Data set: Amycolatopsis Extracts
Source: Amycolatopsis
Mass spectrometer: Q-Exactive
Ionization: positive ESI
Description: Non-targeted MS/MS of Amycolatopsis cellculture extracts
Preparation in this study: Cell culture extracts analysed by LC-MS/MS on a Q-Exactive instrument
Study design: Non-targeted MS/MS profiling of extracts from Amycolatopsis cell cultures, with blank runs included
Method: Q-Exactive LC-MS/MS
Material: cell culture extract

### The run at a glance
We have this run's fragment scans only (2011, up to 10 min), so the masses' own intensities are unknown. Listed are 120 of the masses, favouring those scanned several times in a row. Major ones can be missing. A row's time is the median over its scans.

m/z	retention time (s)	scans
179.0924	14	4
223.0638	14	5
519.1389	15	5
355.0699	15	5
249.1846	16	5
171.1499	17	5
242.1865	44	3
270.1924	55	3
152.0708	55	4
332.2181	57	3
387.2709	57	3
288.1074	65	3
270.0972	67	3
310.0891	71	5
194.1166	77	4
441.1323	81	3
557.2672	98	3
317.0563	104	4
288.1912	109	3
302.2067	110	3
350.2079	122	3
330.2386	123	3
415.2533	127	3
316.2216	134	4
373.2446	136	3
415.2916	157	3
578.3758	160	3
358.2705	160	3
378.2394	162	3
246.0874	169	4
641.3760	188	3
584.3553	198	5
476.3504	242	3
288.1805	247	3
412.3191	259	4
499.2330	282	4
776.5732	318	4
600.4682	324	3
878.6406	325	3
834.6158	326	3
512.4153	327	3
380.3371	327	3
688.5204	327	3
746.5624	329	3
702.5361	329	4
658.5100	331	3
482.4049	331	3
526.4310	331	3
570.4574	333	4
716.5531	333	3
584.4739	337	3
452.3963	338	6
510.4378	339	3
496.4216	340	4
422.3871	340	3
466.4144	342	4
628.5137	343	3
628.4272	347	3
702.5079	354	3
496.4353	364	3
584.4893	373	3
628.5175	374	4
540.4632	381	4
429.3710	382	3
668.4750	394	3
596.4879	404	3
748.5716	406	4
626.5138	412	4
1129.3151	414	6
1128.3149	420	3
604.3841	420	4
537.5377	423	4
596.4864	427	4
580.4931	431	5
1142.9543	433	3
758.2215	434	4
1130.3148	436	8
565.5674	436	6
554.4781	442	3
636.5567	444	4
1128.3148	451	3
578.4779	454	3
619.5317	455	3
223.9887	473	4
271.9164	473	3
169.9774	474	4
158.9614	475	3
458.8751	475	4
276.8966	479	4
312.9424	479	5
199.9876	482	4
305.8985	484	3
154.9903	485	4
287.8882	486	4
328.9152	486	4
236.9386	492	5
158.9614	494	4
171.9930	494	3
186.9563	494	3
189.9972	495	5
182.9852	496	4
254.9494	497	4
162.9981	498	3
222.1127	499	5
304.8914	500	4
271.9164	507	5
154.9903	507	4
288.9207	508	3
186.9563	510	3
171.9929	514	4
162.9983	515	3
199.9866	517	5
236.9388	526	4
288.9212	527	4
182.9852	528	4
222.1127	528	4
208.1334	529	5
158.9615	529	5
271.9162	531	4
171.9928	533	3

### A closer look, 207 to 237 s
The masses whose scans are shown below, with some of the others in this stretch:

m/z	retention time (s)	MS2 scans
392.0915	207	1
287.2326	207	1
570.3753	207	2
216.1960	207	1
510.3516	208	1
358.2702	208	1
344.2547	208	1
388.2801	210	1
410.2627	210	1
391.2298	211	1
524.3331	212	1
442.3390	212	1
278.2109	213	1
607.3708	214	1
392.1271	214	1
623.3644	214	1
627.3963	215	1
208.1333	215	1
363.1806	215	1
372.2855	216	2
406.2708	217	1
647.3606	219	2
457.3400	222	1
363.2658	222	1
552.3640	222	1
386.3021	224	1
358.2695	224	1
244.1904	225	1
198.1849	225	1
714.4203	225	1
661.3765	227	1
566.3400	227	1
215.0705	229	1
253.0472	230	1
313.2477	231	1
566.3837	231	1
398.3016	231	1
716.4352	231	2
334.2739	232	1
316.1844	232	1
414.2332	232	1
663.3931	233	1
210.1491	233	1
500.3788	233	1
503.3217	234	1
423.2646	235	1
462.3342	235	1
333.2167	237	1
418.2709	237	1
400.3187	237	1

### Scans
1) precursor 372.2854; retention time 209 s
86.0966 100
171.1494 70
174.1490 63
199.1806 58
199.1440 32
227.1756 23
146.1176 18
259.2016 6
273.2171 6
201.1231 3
Ion C19H38N3O4+, likely [M+H]+ of C19H37N3O4; structure open. Class: Polypeptides.
Annotated peaks: 86.0966 = C5H12N+; 146.1176 = C7H16NO2+; 171.1494 = C9H19N2O+; 174.1490 = C9H20NO2+ loss of C10H18N2O2; 199.1440 = C10H19N2O2+ loss of C9H19NO2; 199.1806 = C11H23N2O+ loss of C8H15NO3; 227.1756 = C12H23N2O2+ loss of C7H15NO2; 259.2016 = C13H27N2O3+ loss of C6H11NO; 273.2171 = C14H29N2O3+ loss of C5H9NO

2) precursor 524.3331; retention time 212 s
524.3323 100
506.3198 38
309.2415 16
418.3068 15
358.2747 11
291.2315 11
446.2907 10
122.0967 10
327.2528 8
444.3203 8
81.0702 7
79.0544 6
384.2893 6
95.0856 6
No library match. No formula scored well. By mass alone: 122.0967 C8H12N+, 95.0856 C7H11+, 81.0702 C6H9+, 79.0544 C6H7+.

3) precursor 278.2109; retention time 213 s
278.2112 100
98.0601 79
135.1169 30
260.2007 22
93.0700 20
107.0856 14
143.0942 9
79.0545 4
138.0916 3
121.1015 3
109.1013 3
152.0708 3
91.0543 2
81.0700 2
Composition C17H28NO2+; not identified further.
Annotated peaks: 79.0545 = C6H7+ loss of C11H21NO2; 93.0700 = C7H9+ loss of C10H19NO2; 98.0601 = C5H8NO+ loss of C12H20O; 107.0856 = C8H11+ loss of C9H17NO2; 121.1015 = C9H13+ loss of C8H15NO2; 135.1169 = C10H15+ loss of C7H13NO2; 138.0916 = C8H12NO+ loss of C9H16O; 260.2007 = C17H26NO+ loss of H2O; 278.2112 = C17H28NO2+ (precursor)

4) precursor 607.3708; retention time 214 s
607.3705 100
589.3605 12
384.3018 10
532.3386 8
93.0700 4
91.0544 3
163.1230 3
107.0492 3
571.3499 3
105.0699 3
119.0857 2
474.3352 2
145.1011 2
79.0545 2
Tentative composition C31H51N4O8+.
Annotated peaks: 79.0545 = C6H7+; 91.0544 = C7H7+; 93.0700 = C7H9+; 105.0699 = C8H9+; 107.0492 = C7H7O+; 119.0857 = C9H11+; 145.1011 = C11H13+; 163.1230 = C10H15N2+; 384.3018 = C24H38N3O+; 532.3386 = C29H46N3O6+ loss of C2H5NO2; 571.3499 = C31H47N4O6+ loss of 2 H2O; 589.3605 = C31H49N4O7+ loss of H2O; 607.3705 = C31H51N4O8+ (precursor)
Chance of each structure for C31H52N4O9 [M+H-H2O]+: Octacosamicin A, N=C(N)N(O)CCCCCC=CC=CC(=O)CCCC=CC=CCCCCC(O)CC(O)CC(O)C(O)C(=O)NCC(=O)O 38%; other 62%

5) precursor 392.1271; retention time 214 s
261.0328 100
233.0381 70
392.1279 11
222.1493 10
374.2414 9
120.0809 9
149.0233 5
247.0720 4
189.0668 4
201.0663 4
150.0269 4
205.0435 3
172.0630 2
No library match. Ranked ion formulas (unconfirmed): C18H22N3O5S+, score 0.81. The first would be C18H21N3O5S as [M+H]+. If C18H22N3O5S+: assigned ions: 261.0328 C12H9N2O3S+, 233.0381 C11H9N2O2S+, 149.0233 C8H5O3+, 120.0809 C8H10N+.

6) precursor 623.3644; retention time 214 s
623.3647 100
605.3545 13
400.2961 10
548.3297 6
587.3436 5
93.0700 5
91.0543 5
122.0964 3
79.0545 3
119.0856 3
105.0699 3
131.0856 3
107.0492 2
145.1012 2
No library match. No formula scored well. Precursor loses H2O to 605.3545, 2 H2O to 587.3436. By mass alone: 145.1012 C11H13+, 131.0856 C10H11+, 122.0964 C8H12N+, 119.0856 C9H11+, 107.0492 C7H7O+, 105.0699 C8H9+, 93.0700 C7H9+, 91.0543 C7H7+, 79.0545 C6H7+. Commonly read as 91.0543 (benzyl or tropylium), though other structures fit.

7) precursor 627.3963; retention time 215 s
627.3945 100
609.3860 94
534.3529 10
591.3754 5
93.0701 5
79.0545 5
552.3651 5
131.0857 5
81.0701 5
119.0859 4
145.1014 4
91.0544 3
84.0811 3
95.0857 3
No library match. Ranked ion formulas (unconfirmed): C31H55N4O9+, score 0.55; C29H60N2O10P+, score 0.26; C34H56N2NaO7+, score 0.15. The first would be C31H54N4O9 as [M+H]+. If C31H55N4O9+: peaks explained: 609.3860 C31H53N4O8+, 591.3754 C31H51N4O7+, 552.3651 C29H50N3O7+, 534.3529 C29H48N3O6+, 145.1014 C11H13+, 131.0857 C10H11+, 119.0859 C9H11+, 93.0701 C7H9+, 81.0701 C6H9+, 79.0545 C6H7+. Precursor loses H2O to 609.3860.

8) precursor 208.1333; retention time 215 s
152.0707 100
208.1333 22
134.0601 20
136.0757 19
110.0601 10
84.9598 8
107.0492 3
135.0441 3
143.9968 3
Composition C12H18NO2+; not identified further.
Annotated peaks: 110.0601 = C6H8NO+ loss of C6H10O; 134.0601 = C8H8NO+ loss of C4H10O; 136.0757 = C8H10NO+ loss of C4H8O; 152.0707 = C8H10NO2+ loss of C4H8; 208.1333 = C12H18NO2+ (precursor)

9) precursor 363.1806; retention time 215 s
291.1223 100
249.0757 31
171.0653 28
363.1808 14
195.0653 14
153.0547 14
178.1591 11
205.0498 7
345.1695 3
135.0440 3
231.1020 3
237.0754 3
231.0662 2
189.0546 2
Ion C20H27O6+, likely [M+H]+ of C20H26O6; structure open.
Annotated peaks: 153.0547 = C8H9O3+; 171.0653 = C8H11O4+ loss of C12H16O2; 195.0653 = C10H11O4+ loss of C10H16O2; 205.0498 = C11H9O4+ loss of C9H18O2; 249.0757 = C13H13O5+ loss of C7H14O; 291.1223 = C16H19O5+ loss of C4H8O; 363.1808 = C20H27O6+ (precursor)

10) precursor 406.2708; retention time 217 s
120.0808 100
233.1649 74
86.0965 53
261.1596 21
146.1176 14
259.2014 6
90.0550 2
Ion C22H36N3O4+, likely [M+H]+ of C22H35N3O4; structure open. Class: Polypeptides.
Annotated peaks: 86.0965 = C5H12N+; 120.0808 = C8H10N+; 146.1176 = C7H16NO2+; 233.1649 = C14H21N2O+ loss of C8H15NO3; 259.2014 = C13H27N2O3+ loss of C9H9NO; 261.1596 = C15H21N2O2+ loss of C7H15NO2

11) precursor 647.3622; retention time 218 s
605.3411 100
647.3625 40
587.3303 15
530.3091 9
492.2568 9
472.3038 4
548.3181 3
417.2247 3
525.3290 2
Tentative composition C31H52N4NaO9+.
Annotated peaks: 492.2568 = C24H39NNaO8+ loss of C7H13N3O; 587.3303 = C30H48N2NaO8+ loss of CH4N2O; 605.3411 = C30H50N2NaO9+ loss of CH2N2; 647.3625 = C31H52N4NaO9+ (precursor)
Chance of each structure for C31H52N4O9 [M+Na]+: Octacosamicin A, N=C(N)N(O)CCCCCC=CC=CC(=O)CCCC=CC=CCCCCC(O)CC(O)CC(O)C(O)C(=O)NCC(=O)O 37%; other 63%

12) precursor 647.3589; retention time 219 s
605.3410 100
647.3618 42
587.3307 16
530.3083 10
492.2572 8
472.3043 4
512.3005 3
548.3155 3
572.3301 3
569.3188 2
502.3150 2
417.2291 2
Tentative composition C31H52N4NaO9+.
Annotated peaks: 587.3307 = C30H48N2NaO8+ loss of CH4N2O; 605.3410 = C30H50N2NaO9+ loss of CH2N2; 647.3618 = C31H52N4NaO9+ (precursor)
Chance of each structure for C31H52N4O9 [M+Na]+: Octacosamicin A, N=C(N)N(O)CCCCCC=CC=CC(=O)CCCC=CC=CCCCCC(O)CC(O)CC(O)C(O)C(=O)NCC(=O)O 37%; other 63%

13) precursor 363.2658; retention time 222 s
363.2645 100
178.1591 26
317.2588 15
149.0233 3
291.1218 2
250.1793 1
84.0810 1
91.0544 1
Composition C21H35N2O3+; not identified further.
Annotated peaks: 149.0233 = C8H5O3+; 178.1591 = C12H20N+ loss of C9H15NO3; 250.1793 = C15H24NO2+ loss of C6H11NO; 317.2588 = C20H33N2O+ loss of CH2O2; 363.2645 = C21H35N2O3+ (precursor)

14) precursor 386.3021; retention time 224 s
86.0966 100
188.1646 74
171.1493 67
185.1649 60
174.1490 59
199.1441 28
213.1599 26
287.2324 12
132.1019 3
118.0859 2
Ion C20H40N3O4+, likely [M+H]+ of C20H39N3O4; structure open. Class: Polypeptides.
Annotated peaks: 86.0966 = C5H12N+; 171.1493 = C9H19N2O+; 174.1490 = C9H20NO2+; 185.1649 = C10H21N2O+; 188.1646 = C10H22NO2+ loss of C10H18N2O2; 199.1441 = C10H19N2O2+ loss of C10H21NO2; 213.1599 = C11H21N2O2+ loss of C9H19NO2; 287.2324 = C15H31N2O3+ loss of C5H9NO

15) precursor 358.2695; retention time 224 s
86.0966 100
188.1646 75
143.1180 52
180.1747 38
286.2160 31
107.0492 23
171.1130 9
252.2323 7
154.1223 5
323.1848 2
Ion C18H36N3O4+, likely [M+H]+ of C18H35N3O4; structure open. Class: Polypeptides.
Annotated peaks: 86.0966 = C5H12N+; 107.0492 = C7H7O+; 143.1180 = C7H15N2O+; 154.1223 = C9H16NO+; 171.1130 = C8H15N2O2+ loss of C10H21NO2; 180.1747 = C12H22N+ loss of C6H14N2O4; 188.1646 = C10H22NO2+ loss of C8H14N2O2; 252.2323 = C16H30NO+ loss of C2H6N2O3

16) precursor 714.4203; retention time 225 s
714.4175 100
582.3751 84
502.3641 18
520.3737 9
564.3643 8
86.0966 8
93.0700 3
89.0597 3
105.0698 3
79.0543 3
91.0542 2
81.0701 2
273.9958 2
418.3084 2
Tentative composition C38H61NNaO10+.
Annotated peaks: 86.0966 = C5H12N+; 502.3641 = C32H49NNaO2+; 564.3643 = C33H51NNaO5+ loss of C5H10O5; 582.3751 = C33H53NNaO6+ loss of C5H8O4; 714.4175 = C38H61NNaO10+ (precursor)

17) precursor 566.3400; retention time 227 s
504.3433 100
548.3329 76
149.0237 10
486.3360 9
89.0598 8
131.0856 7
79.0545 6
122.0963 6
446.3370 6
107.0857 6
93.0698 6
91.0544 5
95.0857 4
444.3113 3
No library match. No formula scored well. By mass alone: 131.0856 C10H11+, 122.0963 C8H12N+, 107.0857 C8H11+, 93.0698 C7H9+, 89.0598 C4H9O2+, 79.0545 C6H7+.

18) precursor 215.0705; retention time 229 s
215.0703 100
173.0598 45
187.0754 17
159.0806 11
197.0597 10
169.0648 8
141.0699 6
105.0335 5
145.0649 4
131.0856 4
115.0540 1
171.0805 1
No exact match. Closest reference: 8-hydroxy-3-(4-oxopentyl)-3,4-dihydroisochromen-1-one, CC(=O)CCCC1Cc2cccc(O)c2C(=O)O1 ([M+H-2H2O]+ 213.0910), shifted by +1.9793 (+O -CH2). Ion formula C13H11O3+. The formula is firmer than the structure.
Annotated peaks: 141.0699 = C11H9+ loss of C2H2O3; 145.0649 = C10H9O+ loss of C3H2O2; 159.0806 = C11H11O+ loss of C2O2; 169.0648 = C12H9O+ loss of CH2O2; 171.0805 = C12H11O+ loss of CO2; 173.0598 = C11H9O2+ loss of C2H2O; 187.0754 = C12H11O2+ loss of CO; 197.0597 = C13H9O2+ loss of H2O; 215.0703 = C13H11O3+ (precursor)

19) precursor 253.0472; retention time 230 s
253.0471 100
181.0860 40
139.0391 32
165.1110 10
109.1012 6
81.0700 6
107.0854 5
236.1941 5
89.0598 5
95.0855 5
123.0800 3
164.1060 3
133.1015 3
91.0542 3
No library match. No formula scored well. By mass alone: 139.0391 C7H7O3+, 95.0855 C7H11+, 91.0542 C7H7+, 89.0598 C4H9O2+, 81.0700 C6H9+.

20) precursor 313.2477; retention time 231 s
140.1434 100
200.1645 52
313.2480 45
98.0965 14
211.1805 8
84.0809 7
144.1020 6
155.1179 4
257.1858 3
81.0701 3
Composition C17H33N2O3+; not identified further. Class: Carboxylic acids and derivatives.
Annotated peaks: 84.0809 = C5H10N+; 98.0965 = C6H12N+; 140.1434 = C9H18N+ loss of C8H15NO3; 144.1020 = C7H14NO2+ loss of C10H19NO; 200.1645 = C11H22NO2+ loss of C6H11NO; 211.1805 = C12H23N2O+ loss of C5H10O2; 313.2480 = C17H33N2O3+ (precursor)

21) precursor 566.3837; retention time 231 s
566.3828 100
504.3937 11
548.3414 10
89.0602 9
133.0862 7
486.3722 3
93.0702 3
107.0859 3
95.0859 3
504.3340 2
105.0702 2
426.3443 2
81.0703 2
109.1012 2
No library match. No formula scored well. By mass alone: 133.0862 C6H13O3+, 109.1012 C8H13+, 107.0859 C8H11+, 105.0702 C8H9+, 95.0859 C7H11+, 93.0702 C7H9+, 89.0602 C4H9O2+, 81.0703 C6H9+. Commonly read as 133.0862 (polyethylene glycol unit), 89.0602 (polyethylene glycol unit), though other structures fit.

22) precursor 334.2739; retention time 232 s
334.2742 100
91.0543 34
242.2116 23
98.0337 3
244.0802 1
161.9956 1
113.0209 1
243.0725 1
Ion C21H36NO2+, likely [M]+ of C21H36NO2; structure open. Class: Benzene and substituted derivatives.
Annotated peaks: 91.0543 = C7H7+; 242.2116 = C14H28NO2+ loss of C7H8; 334.2742 = C21H36NO2+ (precursor)
Chance of each structure for C21H36NO2 [M]+: C[N+](C)(CCCCCCCCCCCC(=O)O)Cc1ccccc1 (in silico) 20%; other 80%

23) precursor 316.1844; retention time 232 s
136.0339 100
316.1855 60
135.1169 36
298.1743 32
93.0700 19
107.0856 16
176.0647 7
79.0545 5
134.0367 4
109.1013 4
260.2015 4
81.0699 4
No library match. No formula scored well. Precursor loses H2O to 298.1743. By mass alone: 135.1169 C10H15+, 107.0856 C8H11+, 93.0700 C7H9+, 79.0545 C6H7+.

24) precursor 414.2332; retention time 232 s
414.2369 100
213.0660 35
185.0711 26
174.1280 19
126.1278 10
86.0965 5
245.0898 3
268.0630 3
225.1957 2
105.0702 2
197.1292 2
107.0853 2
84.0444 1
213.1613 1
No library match. No formula scored well. By mass alone: 174.1280 C12H16N+, 126.1278 C8H16N+, 105.0702 C8H9+, 86.0965 C5H12N+. Commonly read as 86.0965 (leucine or isoleucine immonium), though other structures fit.

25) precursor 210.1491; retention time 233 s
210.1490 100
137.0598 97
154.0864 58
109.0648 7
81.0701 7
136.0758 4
Ion C12H20NO2+, likely [M+H]+ of C12H19NO2; structure open.
Annotated peaks: 81.0701 = C6H9+ loss of C6H11NO2; 109.0648 = C7H9O+ loss of C5H11NO; 136.0758 = C8H10NO+ loss of C4H10O; 137.0598 = C8H9O2+ loss of C4H11N; 154.0864 = C8H12NO2+ loss of C4H8; 210.1490 = C12H20NO2+ (precursor)

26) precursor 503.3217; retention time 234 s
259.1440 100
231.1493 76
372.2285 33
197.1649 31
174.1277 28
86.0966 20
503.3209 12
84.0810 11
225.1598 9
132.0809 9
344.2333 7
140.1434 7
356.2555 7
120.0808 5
Ion C27H43N4O5+, likely [M+H]+ of C27H42N4O5; structure open.
Annotated peaks: 84.0810 = C5H10N+; 86.0966 = C5H12N+; 120.0808 = C8H10N+; 132.0809 = C9H10N+; 140.1434 = C9H18N+; 174.1277 = C12H16N+; 197.1649 = C11H21N2O+; 225.1598 = C12H21N2O2+; 231.1493 = C14H19N2O+; 259.1440 = C15H19N2O2+; 344.2333 = C20H30N3O2+ loss of C7H13NO3; 356.2555 = C18H34N3O4+ loss of C9H9NO; 372.2285 = C21H30N3O3+ loss of C6H13NO2; 503.3209 = C27H43N4O5+ (precursor)

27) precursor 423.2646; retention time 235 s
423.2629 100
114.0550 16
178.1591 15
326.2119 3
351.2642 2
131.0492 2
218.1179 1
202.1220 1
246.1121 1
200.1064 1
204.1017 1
Composition C26H35N2O3+; not identified further. Class: Carboxylic acids and derivatives.
Annotated peaks: 114.0550 = C5H8NO2+; 131.0492 = C9H7O+; 178.1591 = C12H20N+; 202.1220 = C13H16NO+; 218.1179 = C13H16NO2+; 326.2119 = C21H28NO2+ loss of C5H7NO; 423.2629 = C26H35N2O3+ (precursor)

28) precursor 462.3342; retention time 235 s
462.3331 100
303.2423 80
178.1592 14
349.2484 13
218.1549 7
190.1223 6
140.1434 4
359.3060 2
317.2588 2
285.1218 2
Tentative composition C26H44N3O4+. This scan alone may not settle the call.
Annotated peaks: 140.1434 = C9H18N+; 178.1592 = C12H20N+; 190.1223 = C12H16NO+; 218.1549 = C14H20NO+; 303.2423 = C19H31N2O+ loss of C7H13NO3; 349.2484 = C20H33N2O3+ loss of C6H11NO; 462.3331 = C26H44N3O4+ (precursor)

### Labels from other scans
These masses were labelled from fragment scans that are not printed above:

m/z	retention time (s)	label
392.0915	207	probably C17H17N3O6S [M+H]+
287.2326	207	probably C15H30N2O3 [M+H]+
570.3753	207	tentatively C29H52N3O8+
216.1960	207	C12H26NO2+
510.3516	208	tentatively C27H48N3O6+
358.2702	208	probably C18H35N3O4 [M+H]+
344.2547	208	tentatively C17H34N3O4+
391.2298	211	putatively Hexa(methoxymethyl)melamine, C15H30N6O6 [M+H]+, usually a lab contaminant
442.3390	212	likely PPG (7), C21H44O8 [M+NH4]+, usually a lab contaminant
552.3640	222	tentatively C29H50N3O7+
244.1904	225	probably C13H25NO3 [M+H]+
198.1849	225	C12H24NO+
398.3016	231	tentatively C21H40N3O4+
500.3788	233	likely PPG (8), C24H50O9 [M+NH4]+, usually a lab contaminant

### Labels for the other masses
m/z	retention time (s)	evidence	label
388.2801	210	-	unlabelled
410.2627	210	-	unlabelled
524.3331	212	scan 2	unlabelled
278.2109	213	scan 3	C17H28NO2+
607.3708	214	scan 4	tentatively C31H51N4O8+
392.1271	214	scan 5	unlabelled
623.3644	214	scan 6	unlabelled
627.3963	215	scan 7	unlabelled
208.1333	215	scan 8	C12H18NO2+
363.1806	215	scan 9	probably C20H26O6 [M+H]+
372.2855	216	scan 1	probably C19H37N3O4 [M+H]+
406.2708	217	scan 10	probably C22H35N3O4 [M+H]+
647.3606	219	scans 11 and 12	tentatively C31H52N4NaO9+
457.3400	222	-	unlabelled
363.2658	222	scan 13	C21H35N2O3+
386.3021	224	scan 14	probably C20H39N3O4 [M+H]+
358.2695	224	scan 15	probably C18H35N3O4 [M+H]+
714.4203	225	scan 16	tentatively C38H61NNaO10+
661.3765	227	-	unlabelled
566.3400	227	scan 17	unlabelled
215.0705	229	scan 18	C13H11O3+
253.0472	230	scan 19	unlabelled
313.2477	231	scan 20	C17H33N2O3+
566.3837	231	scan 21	unlabelled
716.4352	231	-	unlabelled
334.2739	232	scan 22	probably C21H36NO2 [M]+
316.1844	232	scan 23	unlabelled
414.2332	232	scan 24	unlabelled
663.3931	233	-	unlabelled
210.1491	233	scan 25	probably C12H19NO2 [M+H]+
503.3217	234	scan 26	probably C27H42N4O5 [M+H]+
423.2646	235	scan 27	C26H35N2O3+
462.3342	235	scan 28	tentatively C26H44N3O4+
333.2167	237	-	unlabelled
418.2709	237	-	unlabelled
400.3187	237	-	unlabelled